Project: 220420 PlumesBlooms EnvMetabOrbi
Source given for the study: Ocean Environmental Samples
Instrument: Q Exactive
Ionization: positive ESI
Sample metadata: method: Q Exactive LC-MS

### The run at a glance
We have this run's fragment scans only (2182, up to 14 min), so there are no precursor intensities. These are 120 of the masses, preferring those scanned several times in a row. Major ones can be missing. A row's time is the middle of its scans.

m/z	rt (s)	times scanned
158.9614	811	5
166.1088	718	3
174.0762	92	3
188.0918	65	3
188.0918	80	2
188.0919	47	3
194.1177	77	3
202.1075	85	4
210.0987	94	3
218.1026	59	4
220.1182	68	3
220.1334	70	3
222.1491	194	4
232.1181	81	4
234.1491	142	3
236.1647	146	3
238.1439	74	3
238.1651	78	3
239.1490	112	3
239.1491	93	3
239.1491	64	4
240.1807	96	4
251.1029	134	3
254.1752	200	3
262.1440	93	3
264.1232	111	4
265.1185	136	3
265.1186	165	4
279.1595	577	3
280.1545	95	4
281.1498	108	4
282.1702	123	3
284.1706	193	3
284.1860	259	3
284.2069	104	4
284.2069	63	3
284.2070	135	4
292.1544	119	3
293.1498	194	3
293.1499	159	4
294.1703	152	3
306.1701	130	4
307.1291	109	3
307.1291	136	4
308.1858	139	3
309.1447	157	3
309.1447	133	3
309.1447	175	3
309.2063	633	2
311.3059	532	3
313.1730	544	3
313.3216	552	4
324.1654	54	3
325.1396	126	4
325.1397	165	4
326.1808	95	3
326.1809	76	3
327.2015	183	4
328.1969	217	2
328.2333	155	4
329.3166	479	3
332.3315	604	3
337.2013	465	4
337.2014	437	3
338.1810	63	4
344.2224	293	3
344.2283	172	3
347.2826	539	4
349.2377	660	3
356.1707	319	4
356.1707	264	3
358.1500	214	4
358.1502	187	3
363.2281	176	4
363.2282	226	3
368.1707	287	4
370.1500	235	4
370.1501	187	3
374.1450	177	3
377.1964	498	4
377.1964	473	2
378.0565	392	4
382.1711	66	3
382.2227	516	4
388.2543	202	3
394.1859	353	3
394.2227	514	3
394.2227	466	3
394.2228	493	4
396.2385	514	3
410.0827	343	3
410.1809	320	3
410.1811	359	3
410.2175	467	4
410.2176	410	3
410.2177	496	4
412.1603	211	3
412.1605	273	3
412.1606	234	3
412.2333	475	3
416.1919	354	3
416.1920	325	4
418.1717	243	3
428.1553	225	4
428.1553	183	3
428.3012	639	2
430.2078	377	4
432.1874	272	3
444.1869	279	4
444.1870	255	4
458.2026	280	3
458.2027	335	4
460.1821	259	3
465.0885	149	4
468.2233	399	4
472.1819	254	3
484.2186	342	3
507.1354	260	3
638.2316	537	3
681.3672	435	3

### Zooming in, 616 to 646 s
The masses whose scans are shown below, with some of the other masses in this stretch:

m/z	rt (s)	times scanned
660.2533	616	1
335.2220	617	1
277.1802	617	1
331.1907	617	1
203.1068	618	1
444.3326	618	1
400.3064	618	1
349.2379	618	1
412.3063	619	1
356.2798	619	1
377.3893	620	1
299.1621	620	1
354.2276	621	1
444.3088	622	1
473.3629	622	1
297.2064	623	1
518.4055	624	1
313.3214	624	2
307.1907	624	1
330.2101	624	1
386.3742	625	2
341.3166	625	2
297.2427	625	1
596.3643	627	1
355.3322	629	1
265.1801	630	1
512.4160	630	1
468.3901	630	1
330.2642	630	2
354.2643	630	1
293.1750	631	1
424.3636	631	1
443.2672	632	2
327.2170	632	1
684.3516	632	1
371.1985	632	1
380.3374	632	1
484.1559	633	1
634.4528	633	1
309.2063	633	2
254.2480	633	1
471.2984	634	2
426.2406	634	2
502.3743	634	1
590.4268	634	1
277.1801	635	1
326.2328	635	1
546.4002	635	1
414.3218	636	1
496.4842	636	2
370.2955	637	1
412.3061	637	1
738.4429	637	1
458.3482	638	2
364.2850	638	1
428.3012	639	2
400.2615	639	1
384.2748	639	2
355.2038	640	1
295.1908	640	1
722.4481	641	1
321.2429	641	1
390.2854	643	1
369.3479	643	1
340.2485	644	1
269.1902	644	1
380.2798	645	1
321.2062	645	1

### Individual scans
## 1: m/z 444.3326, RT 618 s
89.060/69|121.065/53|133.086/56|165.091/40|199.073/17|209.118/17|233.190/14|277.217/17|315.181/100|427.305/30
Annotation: Tentatively CC(C)(C)CC(C)(C)c1ccc(OCCOCCOCCOCCOCCO)cc1 or a related isomer (C24H42O6, [M+NH4]+). (p = 0.52). Likely class: Benzene and substituted derivatives.
Possible structures for C24H42O6 [M+NH4]+ (probability): CC(C)(C)CC(C)(C)c1ccc(OCCOCCOCCOCCOCCO)cc1, p=0.35; other, p=0.65
Peak formulas, by exact mass: 121.065 C8H9O+; 165.091 C10H13O2+; 209.118 C12H17O3+; 233.190 C16H25O+; 315.181 C16H27O6+; 427.305 C24H43O6+

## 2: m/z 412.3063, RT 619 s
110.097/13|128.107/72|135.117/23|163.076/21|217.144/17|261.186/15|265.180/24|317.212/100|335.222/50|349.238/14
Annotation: Tentative composition C23H42NO5+. (p = 0.75).
Peak formulas, by exact mass: 135.117 C10H15+; 163.076 C10H11O2+; 217.144 C11H21O4+; 265.180 C16H25O3+; 317.212 C20H29O3+; 335.222 C20H31O4+; 349.238 C21H33O4+

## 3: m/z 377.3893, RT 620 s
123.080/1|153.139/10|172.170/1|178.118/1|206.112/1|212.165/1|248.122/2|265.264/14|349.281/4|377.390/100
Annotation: Tentatively 2-hexyl-1,3-dioctylimidazol-1-ium, CCCCCCCCn1cc[n+](CCCCCCCC)c1CCCCCC (C25H49N2, [M]+). (p = 0.54). Likely class: Azoles.
Possible structures for C25H49N2 [M]+ (probability): 2-hexyl-1,3-dioctylimidazol-1-ium, CCCCCCCCn1cc[n+](CCCCCCCC)c1CCCCCC, p=0.54; other, p=0.46
Peak formulas, by exact mass: 153.139 C9H17N2+; 265.264 C17H33N2+; 377.390 C25H49N2+ precursor

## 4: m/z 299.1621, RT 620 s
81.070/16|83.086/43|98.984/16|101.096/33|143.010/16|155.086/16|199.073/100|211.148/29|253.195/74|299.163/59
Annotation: [M+H]+ of C12H27O6P; probably Bis(2-butoxyethyl) hydrogen phosphate, CCCCOCCOP(=O)(O)OCCOCCCC or a near isomer. (p = 0.80). Likely class: Organic phosphoric acids and derivatives.
Possible structures for C12H27O6P [M+H]+ (probability): Bis(2-butoxyethyl) hydrogen phosphate, CCCCOCCOP(=O)(O)OCCOCCCC, p=0.30; other, p=0.70
Peak formulas, by exact mass: 81.070 C6H9+; 83.086 C6H11+; 98.984 H4O4P+; 101.096 C6H13O+; 143.010 C2H8O5P+; 155.086 C12H11+; 199.073 C6H16O5P+; 299.163 C12H28O6P+ precursor

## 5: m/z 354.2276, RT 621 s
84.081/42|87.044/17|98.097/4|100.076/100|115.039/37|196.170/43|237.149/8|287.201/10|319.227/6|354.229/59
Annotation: Tentative composition C19H32NO5+. (p = 0.80).
Peak formulas, by exact mass: 84.081 C5H10N+; 87.044 C4H7O2+; 98.097 C6H12N+; 100.076 C5H10NO+; 115.039 C5H7O3+; 196.170 C12H22NO+; 237.149 C14H21O3+; 354.229 C19H32NO5+ precursor

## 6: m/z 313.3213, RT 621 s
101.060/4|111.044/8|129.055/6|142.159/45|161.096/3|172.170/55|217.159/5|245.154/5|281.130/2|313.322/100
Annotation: C19H41N2O+; most likely C19H40N2O as [M+H]+. No structure assigned. (p = 0.74).
Peak formulas, by exact mass: 142.159 C9H20N+; 172.170 C10H22NO+; 313.322 C19H41N2O+ precursor

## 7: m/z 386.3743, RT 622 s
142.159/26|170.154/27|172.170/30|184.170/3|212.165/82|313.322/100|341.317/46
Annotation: Tentative composition C22H48N3O2+. (p = 0.85).
Peak formulas, by exact mass: 142.159 C9H20N+; 170.154 C10H20NO+; 172.170 C10H22NO+; 212.165 C12H22NO2+; 313.322 C19H41N2O+; 341.317 C20H41N2O2+

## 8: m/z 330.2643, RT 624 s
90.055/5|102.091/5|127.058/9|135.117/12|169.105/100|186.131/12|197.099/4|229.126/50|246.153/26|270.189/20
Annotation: Tentative composition C18H36NO4+. Much of the strong signal is not assigned to this ion.

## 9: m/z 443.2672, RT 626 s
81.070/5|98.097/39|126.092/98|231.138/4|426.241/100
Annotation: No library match. Tentative formulas, best first: C27H36N2NaO2+ 0.43. Neutral losses: NH3 to 426.241. By mass alone: 126.092 C7H12NO+, 98.097 C6H12N+.

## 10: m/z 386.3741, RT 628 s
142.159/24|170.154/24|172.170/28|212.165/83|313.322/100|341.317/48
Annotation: Tentative composition C22H48N3O2+. (p = 0.85).
Peak formulas, by exact mass: 142.159 C9H20N+; 170.154 C10H20NO+; 172.170 C10H22NO+; 212.165 C12H22NO2+; 313.322 C19H41N2O+; 341.317 C20H41N2O2+

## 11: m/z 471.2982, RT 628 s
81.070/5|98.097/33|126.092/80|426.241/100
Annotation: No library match. Formula: undetermined. Neutral losses: C2H7N to 426.241. By mass alone: 126.092 C7H12NO+, 98.097 C6H12N+, 81.070 C6H9+.

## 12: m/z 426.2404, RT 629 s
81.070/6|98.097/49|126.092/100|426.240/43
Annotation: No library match. Tentative formulas, best first: C22H37NO5P+ 0.67. The first would be C22H36NO5P as [M+H]+. Under C22H37NO5P+: assigned product ions: 126.092 C7H12NO+, 98.097 C6H12N+, 81.070 C6H9+.

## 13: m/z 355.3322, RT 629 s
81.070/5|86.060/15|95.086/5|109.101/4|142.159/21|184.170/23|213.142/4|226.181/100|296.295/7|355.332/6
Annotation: C21H43N2O2+; most likely C21H42N2O2 as [M+H]+. No structure assigned. (p = 0.88). Likely class: Carboxylic acids and derivatives.
Peak formulas, by exact mass: 81.070 C6H9+; 86.060 C4H8NO+; 95.086 C7H11+; 109.101 C8H13+; 142.159 C9H20N+; 184.170 C11H22NO+; 226.181 C13H24NO2+; 296.295 C19H38NO+; 355.332 C21H43N2O2+ precursor

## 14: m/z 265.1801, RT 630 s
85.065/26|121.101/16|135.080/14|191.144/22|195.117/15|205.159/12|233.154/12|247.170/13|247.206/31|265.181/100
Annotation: The ion is C16H25O3+. (p = 1.00).
Peak formulas, by exact mass: 85.065 C5H9O+; 121.101 C9H13+; 135.080 C9H11O+; 191.144 C13H19O+; 195.117 C15H15+; 205.159 C14H21O+; 233.154 C15H21O2+; 247.170 C16H23O2+; 265.181 C16H25O3+ precursor

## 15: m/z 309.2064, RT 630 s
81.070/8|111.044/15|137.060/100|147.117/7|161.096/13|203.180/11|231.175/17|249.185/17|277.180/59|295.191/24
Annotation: C18H29O4+; most likely C18H28O4 as [M+H]+. No structure assigned. (p = 0.80).
Peak formulas, by exact mass: 81.070 C6H9+; 111.044 C6H7O2+; 137.060 C8H9O2+; 147.117 C11H15+; 161.096 C11H13O+; 203.180 C15H23+; 231.175 C16H23O+; 249.185 C16H25O2+; 277.180 C17H25O3+; 295.191 C17H27O4+

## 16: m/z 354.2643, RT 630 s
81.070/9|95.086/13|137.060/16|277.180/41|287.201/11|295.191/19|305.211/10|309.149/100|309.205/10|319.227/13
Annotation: Tentative composition C20H36NO4+. (p = 0.85).
Possible structures for C20H32O4 [M+NH4]+ (probability): Prostaglandin A1, CCCCCC(O)C=CC1C=CC(=O)C1CCCCCCC(=O)O, p=0.12; other, p=0.88
Peak formulas, by exact mass: 81.070 C6H9+; 95.086 C7H11+; 137.060 C8H9O2+; 277.180 C17H25O3+; 287.201 C19H27O2+; 295.191 C17H27O4+; 305.211 C19H29O3+; 319.227 C20H31O3+

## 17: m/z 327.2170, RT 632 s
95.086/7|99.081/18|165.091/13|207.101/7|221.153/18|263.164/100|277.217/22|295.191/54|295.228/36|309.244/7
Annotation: Tentative composition C18H31O5+. (p = 0.75).
Peak formulas, by exact mass: 95.086 C7H11+; 99.081 C6H11O+; 165.091 C10H13O2+; 221.153 C14H21O2+; 263.164 C16H23O3+; 295.191 C17H27O4+

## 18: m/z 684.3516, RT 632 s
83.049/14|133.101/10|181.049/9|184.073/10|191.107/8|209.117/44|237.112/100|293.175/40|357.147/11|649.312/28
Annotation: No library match. Formula: undetermined. By mass alone: 133.101 C10H13+, 83.049 C5H7O+.

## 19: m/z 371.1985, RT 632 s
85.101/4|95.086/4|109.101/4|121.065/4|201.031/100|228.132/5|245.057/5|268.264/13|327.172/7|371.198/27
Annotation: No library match. Tentative formulas, best first: C19H32O5P+ 0.19.

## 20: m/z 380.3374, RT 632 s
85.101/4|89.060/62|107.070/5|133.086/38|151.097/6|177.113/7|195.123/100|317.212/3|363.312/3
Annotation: Tentatively 3,6,9,12-Tetraoxatetracosan-1-ol, CCCCCCCCCCCCOCCOCCOCCOCCO or a related isomer (C20H42O5, [M+NH4]+). (p = 0.69). Likely class: Organooxygen compounds.
Peak formulas, by exact mass: 107.070 C4H11O3+; 151.097 C6H15O4+; 195.123 C8H19O5+

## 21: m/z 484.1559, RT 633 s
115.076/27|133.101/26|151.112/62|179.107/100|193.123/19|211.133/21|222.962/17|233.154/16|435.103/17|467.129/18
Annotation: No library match. Formula: undetermined. Neutral losses: NH3 to 467.129. By mass alone: 151.112 C10H15O+, 133.101 C10H13+, 115.076 C6H11O2+.

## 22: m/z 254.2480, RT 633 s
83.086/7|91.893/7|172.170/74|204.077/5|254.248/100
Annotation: C16H32NO+; most likely C16H31NO as [M+H]+. No structure assigned. (p = 0.83).
Possible structures for C16H31NO [M+H]+ (probability): N-cyclohexyldecanamide, CCCCCCCCCC(=O)NC1CCCCC1, p=0.18; N-cyclohexyl-N-(2-ethylhexyl)acetamide, CCCCC(CC)CN(C(C)=O)C1CCCCC1, p=0.03; N-(3-methylcyclopentyl)decanamide, CCCCCCCCCC(=O)NC1CCC(C)C1, p=0.03; other, p=0.76
Peak formulas, by exact mass: 83.086 C6H11+; 172.170 C10H22NO+; 254.248 C16H32NO+ precursor

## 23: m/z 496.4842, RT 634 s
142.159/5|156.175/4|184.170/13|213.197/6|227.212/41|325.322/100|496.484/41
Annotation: C30H62N3O2+; most likely C30H61N3O2 as [M+H]+. No structure assigned. (p = 0.80).
Peak formulas, by exact mass: 142.159 C9H20N+; 156.175 C10H22N+; 184.170 C11H22NO+; 213.197 C12H25N2O+; 227.212 C13H27N2O+; 325.322 C20H41N2O+; 496.484 C30H62N3O2+ precursor

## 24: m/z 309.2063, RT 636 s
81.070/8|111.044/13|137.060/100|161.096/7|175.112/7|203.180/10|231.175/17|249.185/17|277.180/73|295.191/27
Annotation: C18H29O4+; most likely C18H28O4 as [M+H]+. No structure assigned. (p = 0.80).
Peak formulas, by exact mass: 81.070 C6H9+; 111.044 C6H7O2+; 137.060 C8H9O2+; 161.096 C11H13O+; 175.112 C12H15O+; 203.180 C15H23+; 231.175 C16H23O+; 249.185 C16H25O2+; 277.180 C17H25O3+; 295.191 C17H27O4+

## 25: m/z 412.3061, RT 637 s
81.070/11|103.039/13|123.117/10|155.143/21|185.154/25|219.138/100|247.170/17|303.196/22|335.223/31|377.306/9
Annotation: C23H42NO5+; most likely C23H38O5 as [M+NH4]+. No structure assigned. (p = 0.83).
Peak formulas, by exact mass: 81.070 C6H9+; 103.039 C4H7O3+; 123.117 C9H15+; 155.143 C10H19O+; 185.154 C11H21O2+; 219.138 C14H19O2+; 335.223 C20H31O4+

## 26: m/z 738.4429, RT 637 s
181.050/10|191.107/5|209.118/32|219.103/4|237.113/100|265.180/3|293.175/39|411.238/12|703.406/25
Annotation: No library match. Tentative formulas, best first: C39H64NO12+ 0.77. Under C39H64NO12+: fragments: 703.406 C39H59O11+, 411.238 C22H35O7+, 293.175 C17H25O4+, 237.113 C13H17O4+, 209.118 C12H17O3+, 191.107 C12H15O2+, 181.050 C9H9O4+. Neutral losses: H2O + NH3 to 703.406.

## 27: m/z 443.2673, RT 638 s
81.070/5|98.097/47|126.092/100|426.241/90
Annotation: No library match. Tentative formulas, best first: C27H36N2NaO2+ 0.59; C23H40ClN2O4+ 0.08. The first would be C27H36N2O2 as [M+Na]+. Under C27H36N2NaO2+: peaks explained: 426.241 C27H33NNaO2+, 126.092 C7H12NO+, 98.097 C6H12N+, 81.070 C6H9+. Neutral losses: NH3 to 426.241.

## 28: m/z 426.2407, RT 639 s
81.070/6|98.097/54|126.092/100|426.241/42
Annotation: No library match. Tentative formulas, best first: C22H37NO5P+ 0.81. The first would be C22H36NO5P as [M+H]+. Under C22H37NO5P+: assigned ions: 126.092 C7H12NO+, 98.097 C6H12N+, 81.070 C6H9+.

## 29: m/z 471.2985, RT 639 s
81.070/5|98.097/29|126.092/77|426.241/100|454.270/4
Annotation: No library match. Formula: undetermined. Neutral losses: C2H7N to 426.241. By mass alone: 126.092 C7H12NO+, 98.097 C6H12N+, 81.070 C6H9+.

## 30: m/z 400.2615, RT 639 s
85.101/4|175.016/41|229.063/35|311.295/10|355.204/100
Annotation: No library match. Tentative formulas, best first: C21H39NO4P+ 0.87. Under C21H39NO4P+: assigned product ions: 355.204 C19H32O4P+, 229.063 C10H14O4P+, 175.016 C6H8O4P+. Neutral losses: C2H7N to 355.204.

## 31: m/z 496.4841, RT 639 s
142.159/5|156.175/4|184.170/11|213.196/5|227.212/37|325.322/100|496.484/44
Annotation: C30H62N3O2+; most likely C30H61N3O2 as [M+H]+. No structure assigned. (p = 0.80).
Peak formulas, by exact mass: 142.159 C9H20N+; 184.170 C11H22NO+; 213.196 C12H25N2O+; 227.212 C13H27N2O+; 325.322 C20H41N2O+; 496.484 C30H62N3O2+ precursor

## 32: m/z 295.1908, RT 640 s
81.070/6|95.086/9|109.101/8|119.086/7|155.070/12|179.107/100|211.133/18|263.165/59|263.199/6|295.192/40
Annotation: C17H27O4+; most likely C17H26O4 as [M+H]+. No structure assigned. (p = 0.88).
Peak formulas, by exact mass: 81.070 C6H9+; 95.086 C7H11+; 109.101 C8H13+; 119.086 C9H11+; 155.070 C8H11O3+; 179.107 C11H15O2+; 211.133 C12H19O3+; 263.165 C16H23O3+; 295.192 C17H27O4+ precursor

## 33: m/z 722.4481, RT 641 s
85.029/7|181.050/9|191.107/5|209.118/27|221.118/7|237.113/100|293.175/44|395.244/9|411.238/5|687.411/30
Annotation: Tentative composition C39H64NO11+. (p = 0.55).
Peak formulas, by exact mass: 85.029 C4H5O2+; 181.050 C9H9O4+; 191.107 C12H15O2+; 209.118 C12H17O3+; 221.118 C13H17O3+; 237.113 C13H17O4+; 293.175 C17H25O4+; 395.244 C22H35O6+; 411.238 C22H35O7+; 687.411 C39H59O10+

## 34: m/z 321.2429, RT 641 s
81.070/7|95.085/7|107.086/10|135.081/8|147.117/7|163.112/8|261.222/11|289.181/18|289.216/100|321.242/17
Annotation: C20H33O3+; most likely C20H32O3 as [M+H]+. No structure assigned. (p = 0.87).
Peak formulas, by exact mass: 81.070 C6H9+; 95.085 C7H11+; 107.086 C8H11+; 135.081 C9H11O+; 147.117 C11H15+; 163.112 C11H15O+; 261.222 C18H29O+; 289.216 C19H29O2+; 321.242 C20H33O3+ precursor

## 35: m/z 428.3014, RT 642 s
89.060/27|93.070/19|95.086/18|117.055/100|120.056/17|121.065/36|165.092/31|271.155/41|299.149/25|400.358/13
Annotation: Tentative composition C23H42NO6+.
Peak formulas, by exact mass: 93.070 C7H9+; 95.086 C7H11+; 117.055 C5H9O3+; 121.065 C8H9O+; 165.092 C10H13O2+; 271.155 C14H23O5+; 299.149 C15H23O6+

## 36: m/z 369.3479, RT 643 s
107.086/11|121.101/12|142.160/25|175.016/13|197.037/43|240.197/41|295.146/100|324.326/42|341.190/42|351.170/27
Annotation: C22H45N2O2+; most likely C22H44N2O2 as [M+H]+. No structure assigned.

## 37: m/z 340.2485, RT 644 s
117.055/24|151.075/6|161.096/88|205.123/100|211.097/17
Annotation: Tentative composition C19H34NO4+. (p = 0.67).
Peak formulas, by exact mass: 117.055 C5H9O3+; 151.075 C9H11O2+; 161.096 C11H13O+; 211.097 C11H15O4+

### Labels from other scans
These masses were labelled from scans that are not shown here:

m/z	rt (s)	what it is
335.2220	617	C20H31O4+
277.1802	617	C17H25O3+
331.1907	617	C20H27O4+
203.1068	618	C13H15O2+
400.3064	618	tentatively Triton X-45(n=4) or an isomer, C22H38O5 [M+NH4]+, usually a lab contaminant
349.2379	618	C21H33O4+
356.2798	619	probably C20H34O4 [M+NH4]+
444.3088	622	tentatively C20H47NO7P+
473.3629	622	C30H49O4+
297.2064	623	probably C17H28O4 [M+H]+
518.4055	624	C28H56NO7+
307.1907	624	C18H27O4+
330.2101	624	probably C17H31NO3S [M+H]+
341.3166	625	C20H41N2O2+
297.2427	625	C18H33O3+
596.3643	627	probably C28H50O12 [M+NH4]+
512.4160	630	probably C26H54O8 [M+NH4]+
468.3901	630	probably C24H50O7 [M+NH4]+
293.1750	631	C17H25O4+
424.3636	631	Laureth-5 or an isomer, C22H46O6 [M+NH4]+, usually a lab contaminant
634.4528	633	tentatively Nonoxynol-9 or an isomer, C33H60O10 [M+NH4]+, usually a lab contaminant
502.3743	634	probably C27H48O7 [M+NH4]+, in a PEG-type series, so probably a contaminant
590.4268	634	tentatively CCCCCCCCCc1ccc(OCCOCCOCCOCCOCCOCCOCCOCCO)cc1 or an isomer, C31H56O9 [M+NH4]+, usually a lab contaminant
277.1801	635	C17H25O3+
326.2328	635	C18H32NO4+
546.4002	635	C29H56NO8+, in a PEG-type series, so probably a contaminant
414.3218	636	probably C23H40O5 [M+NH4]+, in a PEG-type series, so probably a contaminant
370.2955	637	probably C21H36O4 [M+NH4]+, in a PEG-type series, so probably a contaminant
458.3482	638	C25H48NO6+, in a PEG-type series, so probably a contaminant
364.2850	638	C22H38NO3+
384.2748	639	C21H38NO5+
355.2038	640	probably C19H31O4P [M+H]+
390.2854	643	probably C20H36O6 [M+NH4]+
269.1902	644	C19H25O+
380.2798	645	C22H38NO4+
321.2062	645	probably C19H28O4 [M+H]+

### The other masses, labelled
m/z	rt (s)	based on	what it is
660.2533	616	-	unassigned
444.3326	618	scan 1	tentatively CC(C)(C)CC(C)(C)c1ccc(OCCOCCOCCOCCOCCO)cc1 or an isomer, C24H42O6 [M+NH4]+, usually a lab contaminant
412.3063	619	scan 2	tentatively C23H42NO5+
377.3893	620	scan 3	tentatively 2-hexyl-1,3-dioctylimidazol-1-ium, C25H49N2 [M]+
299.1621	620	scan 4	likely Bis(2-butoxyethyl) hydrogen phosphate or an isomer, C12H27O6P [M+H]+, usually a lab contaminant
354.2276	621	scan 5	tentatively C19H32NO5+
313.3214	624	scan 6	probably C19H40N2O [M+H]+
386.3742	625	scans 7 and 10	tentatively C22H48N3O2+
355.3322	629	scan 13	probably C21H42N2O2 [M+H]+
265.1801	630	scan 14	C16H25O3+
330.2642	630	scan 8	tentatively C18H36NO4+ (the spectrum may be mixed)
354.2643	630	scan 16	tentatively C20H36NO4+, in a PEG-type series, so probably a contaminant
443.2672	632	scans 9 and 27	unassigned
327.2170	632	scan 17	tentatively C18H31O5+
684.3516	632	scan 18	unassigned
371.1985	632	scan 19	unassigned
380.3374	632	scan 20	tentatively 3,6,9,12-Tetraoxatetracosan-1-ol or an isomer, C20H42O5 [M+NH4]+, usually a lab contaminant
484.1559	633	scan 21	unassigned
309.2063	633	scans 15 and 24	probably C18H28O4 [M+H]+
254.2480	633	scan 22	probably C16H31NO [M+H]+
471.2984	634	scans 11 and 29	unassigned
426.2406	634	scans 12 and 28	unassigned
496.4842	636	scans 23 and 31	probably C30H61N3O2 [M+H]+
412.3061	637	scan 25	probably C23H38O5 [M+NH4]+
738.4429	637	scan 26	unassigned
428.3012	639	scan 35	tentatively C23H42NO6+
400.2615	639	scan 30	unassigned
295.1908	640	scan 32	probably C17H26O4 [M+H]+
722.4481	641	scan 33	tentatively C39H64NO11+
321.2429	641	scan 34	probably C20H32O3 [M+H]+
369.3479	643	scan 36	probably C22H44N2O2 [M+H]+
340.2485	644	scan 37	tentatively C19H34NO4+